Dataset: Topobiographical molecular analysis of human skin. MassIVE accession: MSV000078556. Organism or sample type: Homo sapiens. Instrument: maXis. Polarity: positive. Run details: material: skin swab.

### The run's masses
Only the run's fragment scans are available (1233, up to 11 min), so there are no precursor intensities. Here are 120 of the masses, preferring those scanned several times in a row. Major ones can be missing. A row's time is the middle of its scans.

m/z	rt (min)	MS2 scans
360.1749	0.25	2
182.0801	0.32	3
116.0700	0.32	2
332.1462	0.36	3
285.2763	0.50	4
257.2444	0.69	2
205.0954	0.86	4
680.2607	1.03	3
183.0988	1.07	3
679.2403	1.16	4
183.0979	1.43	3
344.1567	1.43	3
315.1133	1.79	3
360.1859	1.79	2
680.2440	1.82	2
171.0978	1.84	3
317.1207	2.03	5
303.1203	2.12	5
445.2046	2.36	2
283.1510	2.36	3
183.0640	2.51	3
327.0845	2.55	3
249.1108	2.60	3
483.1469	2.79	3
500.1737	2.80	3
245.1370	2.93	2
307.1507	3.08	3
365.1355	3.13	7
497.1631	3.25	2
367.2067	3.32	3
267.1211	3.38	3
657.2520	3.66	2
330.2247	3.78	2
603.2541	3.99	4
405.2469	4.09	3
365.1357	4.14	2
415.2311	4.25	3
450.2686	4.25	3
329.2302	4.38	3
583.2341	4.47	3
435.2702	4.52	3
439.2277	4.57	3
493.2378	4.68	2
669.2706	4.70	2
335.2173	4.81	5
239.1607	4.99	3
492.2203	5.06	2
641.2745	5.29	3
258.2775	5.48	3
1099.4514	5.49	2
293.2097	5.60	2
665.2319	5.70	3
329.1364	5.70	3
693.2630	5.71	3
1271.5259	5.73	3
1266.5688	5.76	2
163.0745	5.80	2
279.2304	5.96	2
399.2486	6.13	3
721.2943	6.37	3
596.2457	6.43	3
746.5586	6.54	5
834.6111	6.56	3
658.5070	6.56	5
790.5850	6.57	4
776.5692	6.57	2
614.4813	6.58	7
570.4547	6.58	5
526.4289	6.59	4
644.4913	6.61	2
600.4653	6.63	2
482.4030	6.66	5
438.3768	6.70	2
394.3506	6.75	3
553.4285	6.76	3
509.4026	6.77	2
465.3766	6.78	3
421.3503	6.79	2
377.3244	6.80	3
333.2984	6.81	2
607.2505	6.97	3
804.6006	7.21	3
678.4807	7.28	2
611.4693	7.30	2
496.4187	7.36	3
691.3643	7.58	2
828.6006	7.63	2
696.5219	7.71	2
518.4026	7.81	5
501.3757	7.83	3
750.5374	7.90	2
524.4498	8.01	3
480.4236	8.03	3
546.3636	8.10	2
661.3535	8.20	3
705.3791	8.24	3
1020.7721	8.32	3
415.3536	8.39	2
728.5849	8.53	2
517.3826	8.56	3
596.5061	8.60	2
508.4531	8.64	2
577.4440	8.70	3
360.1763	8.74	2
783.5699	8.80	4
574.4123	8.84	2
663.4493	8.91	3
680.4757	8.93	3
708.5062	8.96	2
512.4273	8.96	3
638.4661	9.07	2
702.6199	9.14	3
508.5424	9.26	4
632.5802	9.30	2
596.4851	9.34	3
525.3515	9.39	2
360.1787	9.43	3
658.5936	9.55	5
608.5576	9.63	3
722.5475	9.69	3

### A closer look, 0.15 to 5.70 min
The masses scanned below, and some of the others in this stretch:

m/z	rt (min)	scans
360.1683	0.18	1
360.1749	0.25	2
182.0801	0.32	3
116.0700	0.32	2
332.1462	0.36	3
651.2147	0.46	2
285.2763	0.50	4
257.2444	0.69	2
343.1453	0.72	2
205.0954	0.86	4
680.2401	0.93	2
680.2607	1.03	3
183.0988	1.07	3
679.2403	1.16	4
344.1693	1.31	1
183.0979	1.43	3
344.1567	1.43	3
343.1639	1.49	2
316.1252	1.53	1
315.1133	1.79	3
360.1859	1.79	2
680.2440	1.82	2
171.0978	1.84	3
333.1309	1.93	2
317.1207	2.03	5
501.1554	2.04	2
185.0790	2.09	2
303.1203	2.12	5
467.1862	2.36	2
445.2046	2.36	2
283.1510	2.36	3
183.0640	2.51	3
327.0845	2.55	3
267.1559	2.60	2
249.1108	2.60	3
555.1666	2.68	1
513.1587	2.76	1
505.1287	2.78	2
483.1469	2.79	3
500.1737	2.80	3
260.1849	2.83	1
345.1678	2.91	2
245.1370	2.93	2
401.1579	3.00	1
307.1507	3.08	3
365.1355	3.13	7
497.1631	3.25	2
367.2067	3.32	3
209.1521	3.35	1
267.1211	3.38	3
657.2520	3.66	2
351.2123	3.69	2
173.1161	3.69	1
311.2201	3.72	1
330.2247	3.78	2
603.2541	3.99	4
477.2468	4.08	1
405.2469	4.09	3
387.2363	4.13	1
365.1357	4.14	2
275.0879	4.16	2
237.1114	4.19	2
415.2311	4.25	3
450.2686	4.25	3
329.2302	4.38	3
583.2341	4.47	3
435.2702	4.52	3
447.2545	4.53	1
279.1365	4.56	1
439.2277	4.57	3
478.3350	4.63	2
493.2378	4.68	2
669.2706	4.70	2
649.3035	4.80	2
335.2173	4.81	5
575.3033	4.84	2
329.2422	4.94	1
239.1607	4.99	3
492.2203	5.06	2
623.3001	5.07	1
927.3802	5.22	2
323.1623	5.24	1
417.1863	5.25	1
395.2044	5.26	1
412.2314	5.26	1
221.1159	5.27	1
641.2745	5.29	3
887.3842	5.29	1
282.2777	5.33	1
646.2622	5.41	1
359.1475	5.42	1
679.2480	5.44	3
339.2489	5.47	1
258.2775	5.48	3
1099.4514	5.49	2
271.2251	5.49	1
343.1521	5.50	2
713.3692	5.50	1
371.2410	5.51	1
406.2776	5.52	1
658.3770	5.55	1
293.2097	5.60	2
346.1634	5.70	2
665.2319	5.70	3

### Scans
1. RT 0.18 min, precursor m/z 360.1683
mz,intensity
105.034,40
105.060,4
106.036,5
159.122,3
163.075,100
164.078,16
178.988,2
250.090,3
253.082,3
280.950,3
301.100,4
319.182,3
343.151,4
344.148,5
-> Best ion formula, uncertain: C16H26NO8+. This scan alone may not settle the call.

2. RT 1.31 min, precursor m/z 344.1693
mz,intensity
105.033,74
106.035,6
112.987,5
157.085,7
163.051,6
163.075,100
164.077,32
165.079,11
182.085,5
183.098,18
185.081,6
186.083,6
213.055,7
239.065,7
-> Best ion formula, uncertain: C16H26NO7+.

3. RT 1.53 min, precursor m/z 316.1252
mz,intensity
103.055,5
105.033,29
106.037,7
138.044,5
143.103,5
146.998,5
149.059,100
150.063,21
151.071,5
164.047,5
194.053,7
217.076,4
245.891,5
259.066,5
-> [M+H]+ of C18H18O5, probably Diethylene glycol dibenzoate, O=C(OCCOCCOC(=O)c1ccccc1)c1ccccc1. What was isolated is the M+1 isotope of that ion.

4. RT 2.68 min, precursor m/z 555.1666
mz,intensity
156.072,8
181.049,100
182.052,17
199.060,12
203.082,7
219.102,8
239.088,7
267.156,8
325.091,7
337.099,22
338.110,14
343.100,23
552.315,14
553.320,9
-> Best ion formula, uncertain: C25H31O14+.

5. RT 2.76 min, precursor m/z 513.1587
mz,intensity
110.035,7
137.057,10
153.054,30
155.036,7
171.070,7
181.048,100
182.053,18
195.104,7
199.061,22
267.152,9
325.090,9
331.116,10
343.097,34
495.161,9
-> Likely formula C23H28O13 ([M+H]+, ion C23H29O13+). This scan alone may not settle the call.
Structure candidates for C23H28O13 [M+H]+, most likely first:
COc1cc(C(=O)OCC2OC(Oc3cc(O)c(OC)c(OC)c3)C(O)C(O)C2O)cc(OC)c1O 15%
COc1cc(O)cc(OC)c1OC1OC(COC(=O)c2c(OC)cc(O)cc2OC)C(O)C(O)C1O 7%
COc1cc(C(=O)OCC2OC(Oc3c(OC)cc(O)cc3OC)C(O)C(O)C2O)cc(OC)c1O 3%
other 75%

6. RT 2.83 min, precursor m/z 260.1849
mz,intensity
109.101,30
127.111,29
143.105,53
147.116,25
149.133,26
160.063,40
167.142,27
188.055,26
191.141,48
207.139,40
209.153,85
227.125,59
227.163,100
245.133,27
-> Best ion formula, uncertain: C13H26NO4+.

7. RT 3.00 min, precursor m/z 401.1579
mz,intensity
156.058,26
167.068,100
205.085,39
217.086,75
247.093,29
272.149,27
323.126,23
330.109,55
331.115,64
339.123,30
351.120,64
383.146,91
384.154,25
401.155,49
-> Neutral losses: H2O to 383.146. Best ion formula, uncertain: C22H25O7+.

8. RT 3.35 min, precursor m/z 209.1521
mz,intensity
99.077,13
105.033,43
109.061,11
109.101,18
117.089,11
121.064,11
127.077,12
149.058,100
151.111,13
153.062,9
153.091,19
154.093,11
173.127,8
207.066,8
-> Best ion formula, uncertain: C13H21O2+. This scan alone may not settle the call. Some main peaks are unassigned, so the spectrum may be mixed.

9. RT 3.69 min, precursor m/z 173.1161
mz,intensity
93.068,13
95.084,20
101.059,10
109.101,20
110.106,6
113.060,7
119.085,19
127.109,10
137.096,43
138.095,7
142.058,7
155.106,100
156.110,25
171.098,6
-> Likely formula C9H16O3 ([M+H]+, ion C9H17O3+).
Structure candidates for C9H16O3 [M+H]+, most likely first:
4-oxononanoic acid, CCCCCC(=O)CCC(=O)O 19%
6-(2-hydroxybutyl)oxan-2-one, CCC(O)CC1CCCC(=O)O1 6%
other 75%

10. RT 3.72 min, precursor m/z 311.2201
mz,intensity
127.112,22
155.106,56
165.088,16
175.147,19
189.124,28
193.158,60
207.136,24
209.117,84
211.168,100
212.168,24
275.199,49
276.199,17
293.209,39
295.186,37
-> Composition C18H31O4+; not identified further.

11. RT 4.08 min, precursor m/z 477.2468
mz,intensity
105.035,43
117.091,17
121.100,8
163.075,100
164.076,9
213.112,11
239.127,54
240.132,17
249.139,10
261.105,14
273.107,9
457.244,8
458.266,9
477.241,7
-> Likely formula C13H18O4 ([2M+H]+, ion C26H37O8+). Another ion of the same compound would help confirm this.

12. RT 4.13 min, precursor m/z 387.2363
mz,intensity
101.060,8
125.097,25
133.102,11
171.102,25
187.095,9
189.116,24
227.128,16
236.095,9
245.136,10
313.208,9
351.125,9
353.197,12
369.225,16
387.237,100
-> Composition C20H35O7+; not identified further. Another ion of the same compound would help confirm this.

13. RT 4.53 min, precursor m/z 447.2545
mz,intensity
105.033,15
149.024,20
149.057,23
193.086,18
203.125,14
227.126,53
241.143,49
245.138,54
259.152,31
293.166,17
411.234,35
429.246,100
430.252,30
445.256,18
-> Neutral losses: 2 H2O to 411.234. Best ion formula, uncertain: C22H39O9+.

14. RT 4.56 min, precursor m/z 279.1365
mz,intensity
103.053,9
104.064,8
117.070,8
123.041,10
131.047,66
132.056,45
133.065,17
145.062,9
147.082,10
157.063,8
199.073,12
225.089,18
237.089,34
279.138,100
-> Neutral losses: C3H6 to 237.089. Best ion formula, uncertain: C19H19O2+. This scan alone may not settle the call.
Structure candidates, most likely first:
Oc1ccc2cc1Oc1ccc(cc1)CCC=CC=CC2 as [M+H]+ 17%
Oc1ccc2cc1Oc1ccc(cc1)CCC=CC(O)CC2 as [M+H-H2O]+ 3%
other 80%

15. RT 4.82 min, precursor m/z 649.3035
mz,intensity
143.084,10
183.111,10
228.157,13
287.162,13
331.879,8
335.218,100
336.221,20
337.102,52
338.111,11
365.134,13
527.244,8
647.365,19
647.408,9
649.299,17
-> Best ion formula, uncertain: C30H49O15+. Another ion of the same compound would help confirm this.

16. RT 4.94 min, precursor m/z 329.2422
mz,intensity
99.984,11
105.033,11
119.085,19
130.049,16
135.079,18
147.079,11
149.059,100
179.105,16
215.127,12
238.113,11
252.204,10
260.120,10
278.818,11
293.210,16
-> Tentatively 5-amino-2-(dodecanoylamino)-5-oxopentanoic acid, CCCCCCCCCCCC(=O)NC(CCC(N)=O)C(=O)O or a related isomer (C17H32N2O4, [M+H]+). This scan alone may not settle the call.

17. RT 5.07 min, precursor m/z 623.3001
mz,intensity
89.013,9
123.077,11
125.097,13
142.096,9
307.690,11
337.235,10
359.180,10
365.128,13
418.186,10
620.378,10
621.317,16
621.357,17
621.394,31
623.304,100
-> Best ion formula, uncertain: C30H48NaO12+. Another ion of the same compound would help confirm this.

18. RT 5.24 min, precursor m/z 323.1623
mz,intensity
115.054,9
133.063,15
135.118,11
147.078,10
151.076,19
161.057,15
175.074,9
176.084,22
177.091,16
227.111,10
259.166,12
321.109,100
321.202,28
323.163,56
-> Best ion formula, uncertain: C21H23O3+. This scan alone may not settle the call.

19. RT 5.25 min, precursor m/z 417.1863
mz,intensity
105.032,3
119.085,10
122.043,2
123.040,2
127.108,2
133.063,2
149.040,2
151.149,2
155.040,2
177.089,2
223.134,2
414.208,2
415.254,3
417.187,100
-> Best ion formula, uncertain: C23H29O7+. This scan alone may not settle the call.

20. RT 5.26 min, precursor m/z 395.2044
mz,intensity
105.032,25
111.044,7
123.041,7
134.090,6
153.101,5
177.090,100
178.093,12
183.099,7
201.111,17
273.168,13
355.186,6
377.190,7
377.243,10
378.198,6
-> Best ion formula, uncertain: C21H31O7+. Another ion of the same compound would help confirm this.

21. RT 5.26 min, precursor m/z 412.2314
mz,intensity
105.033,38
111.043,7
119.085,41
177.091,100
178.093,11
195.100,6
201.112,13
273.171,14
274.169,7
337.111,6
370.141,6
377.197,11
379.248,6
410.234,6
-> Likely formula C21H30O7 ([M+NH4]+, ion C21H34NO7+).

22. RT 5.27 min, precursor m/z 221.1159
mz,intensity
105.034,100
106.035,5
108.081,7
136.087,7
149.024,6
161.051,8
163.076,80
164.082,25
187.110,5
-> Composition C13H17O3+; not identified further.

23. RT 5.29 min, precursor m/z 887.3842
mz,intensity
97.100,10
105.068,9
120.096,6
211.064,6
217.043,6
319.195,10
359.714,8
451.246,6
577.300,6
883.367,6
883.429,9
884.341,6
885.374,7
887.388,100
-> Likely formula C40H64O20 ([M+Na]+, ion C40H64NaO20+). Another ion of the same compound would help confirm this.

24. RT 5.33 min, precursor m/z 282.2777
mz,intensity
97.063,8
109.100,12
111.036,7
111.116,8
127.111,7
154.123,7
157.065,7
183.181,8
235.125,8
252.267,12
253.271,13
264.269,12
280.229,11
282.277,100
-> Neutral losses: CH2O to 252.267. Best ion formula, uncertain: C18H36NO+.

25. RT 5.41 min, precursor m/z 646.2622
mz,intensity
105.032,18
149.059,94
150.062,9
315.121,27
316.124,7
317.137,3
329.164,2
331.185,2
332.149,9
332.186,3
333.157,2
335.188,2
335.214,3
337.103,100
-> [2M+NH4]+ of C18H18O5, probably Diethylene glycol dibenzoate, O=C(OCCOCCOC(=O)c1ccccc1)c1ccccc1. Another ion of the same compound would help confirm this.

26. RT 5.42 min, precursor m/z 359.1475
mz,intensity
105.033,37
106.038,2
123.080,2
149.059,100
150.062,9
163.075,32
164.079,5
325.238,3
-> [M+H]+ of C20H22O6, probably Triethylene glycol dibenzoate, O=C(OCCOCCOCCOC(=O)c1ccccc1)c1ccccc1.
Structure candidates for C20H22O6 [M+H]+, most likely first:
Triethylene glycol dibenzoate, O=C(OCCOCCOCCOC(=O)c1ccccc1)c1ccccc1 86%
other 14%

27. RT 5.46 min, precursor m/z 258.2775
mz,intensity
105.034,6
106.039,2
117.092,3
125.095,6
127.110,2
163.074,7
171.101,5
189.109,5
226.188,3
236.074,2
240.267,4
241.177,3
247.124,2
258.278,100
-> Neutral losses: H2O to 240.267. Best ion formula, uncertain: C16H36NO+. This scan alone may not settle the call.

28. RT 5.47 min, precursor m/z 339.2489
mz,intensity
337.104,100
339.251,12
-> Best ion formula, uncertain: C18H36NaO4+. This scan alone may not settle the call. Some main peaks are unassigned, so the spectrum may be mixed.

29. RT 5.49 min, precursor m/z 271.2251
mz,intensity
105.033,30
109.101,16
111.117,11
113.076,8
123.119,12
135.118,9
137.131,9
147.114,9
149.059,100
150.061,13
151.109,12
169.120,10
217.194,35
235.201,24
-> Neutral losses: 2 H2O to 235.201, 3 H2O to 217.194. Best ion formula, uncertain: C16H31O3+. Another ion of the same compound would help confirm this.

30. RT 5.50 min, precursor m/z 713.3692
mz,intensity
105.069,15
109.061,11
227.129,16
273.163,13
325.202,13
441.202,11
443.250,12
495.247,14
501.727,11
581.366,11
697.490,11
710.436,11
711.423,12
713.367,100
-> Likely formula C34H58O14 ([M+Na]+, ion C34H58NaO14+). Another ion of the same compound would help confirm this.

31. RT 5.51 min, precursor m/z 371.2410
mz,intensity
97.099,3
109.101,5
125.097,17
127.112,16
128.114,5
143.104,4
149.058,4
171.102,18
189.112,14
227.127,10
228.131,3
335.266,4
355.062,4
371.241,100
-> Best ion formula, uncertain: C20H35O6+. This scan alone may not settle the call.

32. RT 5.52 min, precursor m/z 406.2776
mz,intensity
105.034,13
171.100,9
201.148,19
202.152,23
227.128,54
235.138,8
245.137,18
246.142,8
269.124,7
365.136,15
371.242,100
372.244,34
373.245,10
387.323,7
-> Neutral losses: H2O + NH3 to 371.242. Best ion formula, uncertain: C20H40NO7+.

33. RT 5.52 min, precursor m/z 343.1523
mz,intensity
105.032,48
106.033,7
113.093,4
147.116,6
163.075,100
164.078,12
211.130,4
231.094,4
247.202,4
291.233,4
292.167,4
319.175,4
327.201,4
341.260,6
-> Likely formula C20H22O5 ([M+H]+, ion C20H23O5+). This scan alone may not settle the call.
Structure candidates for C20H22O5 [M+H]+, most likely first:
Di(propylene glycol) dibenzoate, CC(COCC(C)OC(=O)c1ccccc1)OC(=O)c1ccccc1 35%
2-(2-benzoyloxypropoxy)propyl benzoate, CC(COC(=O)c1ccccc1)OCC(C)OC(=O)c1ccccc1 17%
3-(3-benzoyloxypropoxy)propyl benzoate, O=C(OCCCOCCCOC(=O)c1ccccc1)c1ccccc1 7%
other 41%

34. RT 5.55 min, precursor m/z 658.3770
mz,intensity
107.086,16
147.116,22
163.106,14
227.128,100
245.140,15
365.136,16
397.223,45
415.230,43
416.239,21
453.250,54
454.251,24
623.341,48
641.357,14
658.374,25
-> Neutral losses: H2O + NH3 to 623.341. Likely formula C33H52O12 ([M+NH4]+, ion C33H56NO12+). This scan alone may not settle the call.

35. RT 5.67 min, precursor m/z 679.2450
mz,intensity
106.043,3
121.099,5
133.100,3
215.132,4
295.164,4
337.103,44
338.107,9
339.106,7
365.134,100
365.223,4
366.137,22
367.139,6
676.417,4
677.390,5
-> Likely formula C19H20O5 ([2M+Na]+, ion C38H40NaO10+). Another ion of the same compound would help confirm this.

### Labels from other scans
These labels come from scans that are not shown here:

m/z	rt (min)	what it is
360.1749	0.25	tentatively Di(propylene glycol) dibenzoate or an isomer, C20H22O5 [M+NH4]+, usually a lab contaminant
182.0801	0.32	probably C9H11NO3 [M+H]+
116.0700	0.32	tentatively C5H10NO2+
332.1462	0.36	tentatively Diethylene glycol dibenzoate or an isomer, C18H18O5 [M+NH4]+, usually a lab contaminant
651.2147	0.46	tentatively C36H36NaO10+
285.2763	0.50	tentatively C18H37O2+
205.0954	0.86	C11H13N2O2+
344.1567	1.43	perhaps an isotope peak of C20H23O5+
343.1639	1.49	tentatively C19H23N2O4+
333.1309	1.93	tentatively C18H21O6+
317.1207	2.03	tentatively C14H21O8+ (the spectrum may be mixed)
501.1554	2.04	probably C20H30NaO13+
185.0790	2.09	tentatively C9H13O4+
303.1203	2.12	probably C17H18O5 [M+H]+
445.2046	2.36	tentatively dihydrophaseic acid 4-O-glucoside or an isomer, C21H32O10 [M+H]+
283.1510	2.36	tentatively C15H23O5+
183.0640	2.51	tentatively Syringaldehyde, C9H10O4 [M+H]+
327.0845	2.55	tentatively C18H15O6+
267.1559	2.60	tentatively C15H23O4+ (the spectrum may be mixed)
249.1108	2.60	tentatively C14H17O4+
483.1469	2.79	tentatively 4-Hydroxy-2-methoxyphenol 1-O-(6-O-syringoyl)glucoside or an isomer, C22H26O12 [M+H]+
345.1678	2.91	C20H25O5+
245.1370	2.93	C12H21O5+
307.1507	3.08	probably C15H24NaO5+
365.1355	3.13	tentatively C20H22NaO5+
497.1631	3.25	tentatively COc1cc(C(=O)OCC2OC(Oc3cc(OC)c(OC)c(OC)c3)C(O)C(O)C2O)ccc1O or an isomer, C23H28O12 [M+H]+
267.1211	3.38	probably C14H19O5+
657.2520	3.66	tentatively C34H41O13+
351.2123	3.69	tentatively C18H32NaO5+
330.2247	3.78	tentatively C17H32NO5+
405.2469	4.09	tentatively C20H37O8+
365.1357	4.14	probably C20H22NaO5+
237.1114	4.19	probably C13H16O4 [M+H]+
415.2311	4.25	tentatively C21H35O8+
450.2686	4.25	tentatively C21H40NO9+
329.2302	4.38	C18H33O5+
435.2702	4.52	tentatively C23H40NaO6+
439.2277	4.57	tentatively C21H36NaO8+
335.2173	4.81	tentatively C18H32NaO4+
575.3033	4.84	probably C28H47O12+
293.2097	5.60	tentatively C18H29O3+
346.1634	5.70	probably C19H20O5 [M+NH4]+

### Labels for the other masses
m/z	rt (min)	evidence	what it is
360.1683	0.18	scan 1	tentatively C16H26NO8+
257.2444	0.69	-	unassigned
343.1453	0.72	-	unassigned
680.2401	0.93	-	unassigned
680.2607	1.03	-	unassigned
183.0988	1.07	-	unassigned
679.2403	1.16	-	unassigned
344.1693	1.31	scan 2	tentatively C16H26NO7+
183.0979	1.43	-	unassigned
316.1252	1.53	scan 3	perhaps an isotope peak of C18H19O5+
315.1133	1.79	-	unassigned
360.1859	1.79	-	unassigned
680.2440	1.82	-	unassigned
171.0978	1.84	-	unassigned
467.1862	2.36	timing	probably [M+Na]+ of the molecule that gives 445.2046 (tentatively dihydrophaseic acid 4-O-glucoside or an isomer)
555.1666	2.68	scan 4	tentatively C25H31O14+
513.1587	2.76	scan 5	probably C23H28O13 [M+H]+
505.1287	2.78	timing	probably [M+Na]+ of the molecule that gives 483.1469 (C22H26O12)
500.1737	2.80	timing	probably [M+NH4]+ of the molecule that gives 483.1469 (C22H26O12)
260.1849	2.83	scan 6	tentatively C13H26NO4+
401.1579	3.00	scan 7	tentatively C22H25O7+
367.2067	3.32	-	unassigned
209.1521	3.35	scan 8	tentatively C13H21O2+ (the spectrum may be mixed)
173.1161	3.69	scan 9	probably C9H16O3 [M+H]+
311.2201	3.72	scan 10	C18H31O4+
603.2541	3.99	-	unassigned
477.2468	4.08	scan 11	probably C13H18O4 [2M+H]+
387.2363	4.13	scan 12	probably C20H35O7+
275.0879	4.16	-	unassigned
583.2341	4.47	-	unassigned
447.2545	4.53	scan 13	tentatively C22H39O9+
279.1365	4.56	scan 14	tentatively C19H19O2+
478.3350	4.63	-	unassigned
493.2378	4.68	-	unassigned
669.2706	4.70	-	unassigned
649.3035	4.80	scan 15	tentatively C30H49O15+
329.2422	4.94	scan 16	tentatively 5-amino-2-(dodecanoylamino)-5-oxopentanoic acid or an isomer, C17H32N2O4 [M+H]+
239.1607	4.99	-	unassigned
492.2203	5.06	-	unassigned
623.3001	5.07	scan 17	tentatively C30H48NaO12+
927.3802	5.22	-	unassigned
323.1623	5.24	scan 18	tentatively C21H23O3+
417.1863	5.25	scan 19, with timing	tentatively C23H29O7+, though it may just be [M+Na]+ of the molecule that gives 412.2314 (C21H30O7)
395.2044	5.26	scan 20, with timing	probably [M+H]+ of the molecule that gives 412.2314 (C21H30O7)
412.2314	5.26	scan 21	probably C21H30O7 [M+NH4]+
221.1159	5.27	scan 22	probably C13H17O3+
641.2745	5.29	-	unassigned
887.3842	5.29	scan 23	probably C40H64O20 [M+Na]+
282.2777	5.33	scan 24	tentatively C18H36NO+
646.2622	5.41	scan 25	likely Diethylene glycol dibenzoate, C18H18O5 [2M+NH4]+, usually a lab contaminant
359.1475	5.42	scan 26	likely Triethylene glycol dibenzoate, C20H22O6 [M+H]+, usually a lab contaminant
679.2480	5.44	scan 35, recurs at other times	probably C19H20O5 [2M+Na]+ (perhaps background, or a peak's tail)
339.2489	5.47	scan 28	tentatively C18H36NaO4+ (the spectrum may be mixed)
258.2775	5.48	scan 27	tentatively C16H36NO+
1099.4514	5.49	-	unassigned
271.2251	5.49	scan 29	tentatively C16H31O3+
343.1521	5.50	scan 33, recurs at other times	probably C20H22O5 [M+H]+ (perhaps background, or a peak's tail)
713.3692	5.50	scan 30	probably C34H58O14 [M+Na]+
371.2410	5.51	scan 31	tentatively C20H35O6+
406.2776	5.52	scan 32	tentatively C20H40NO7+
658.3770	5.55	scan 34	probably C33H52O12 [M+NH4]+
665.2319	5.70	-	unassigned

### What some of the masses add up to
- At 2.36 min, 2 masses probably come from one molecule, tentatively dihydrophaseic acid 4-O-glucoside or an isomer (C21H32O10): 445.2046 [M+H]+ and 467.1862 [M+Na]+.
- At 2.79 min, 3 masses probably come from one molecule, tentatively 4-Hydroxy-2-methoxyphenol 1-O-(6-O-syringoyl)glucoside or an isomer (C22H26O12): 483.1469 [M+H]+, 505.1287 [M+Na]+ and 500.1737 [M+NH4]+.
- At 5.26 min, 2 masses probably come from one molecule, C21H30O7: 412.2314 [M+NH4]+ and 395.2044 [M+H]+.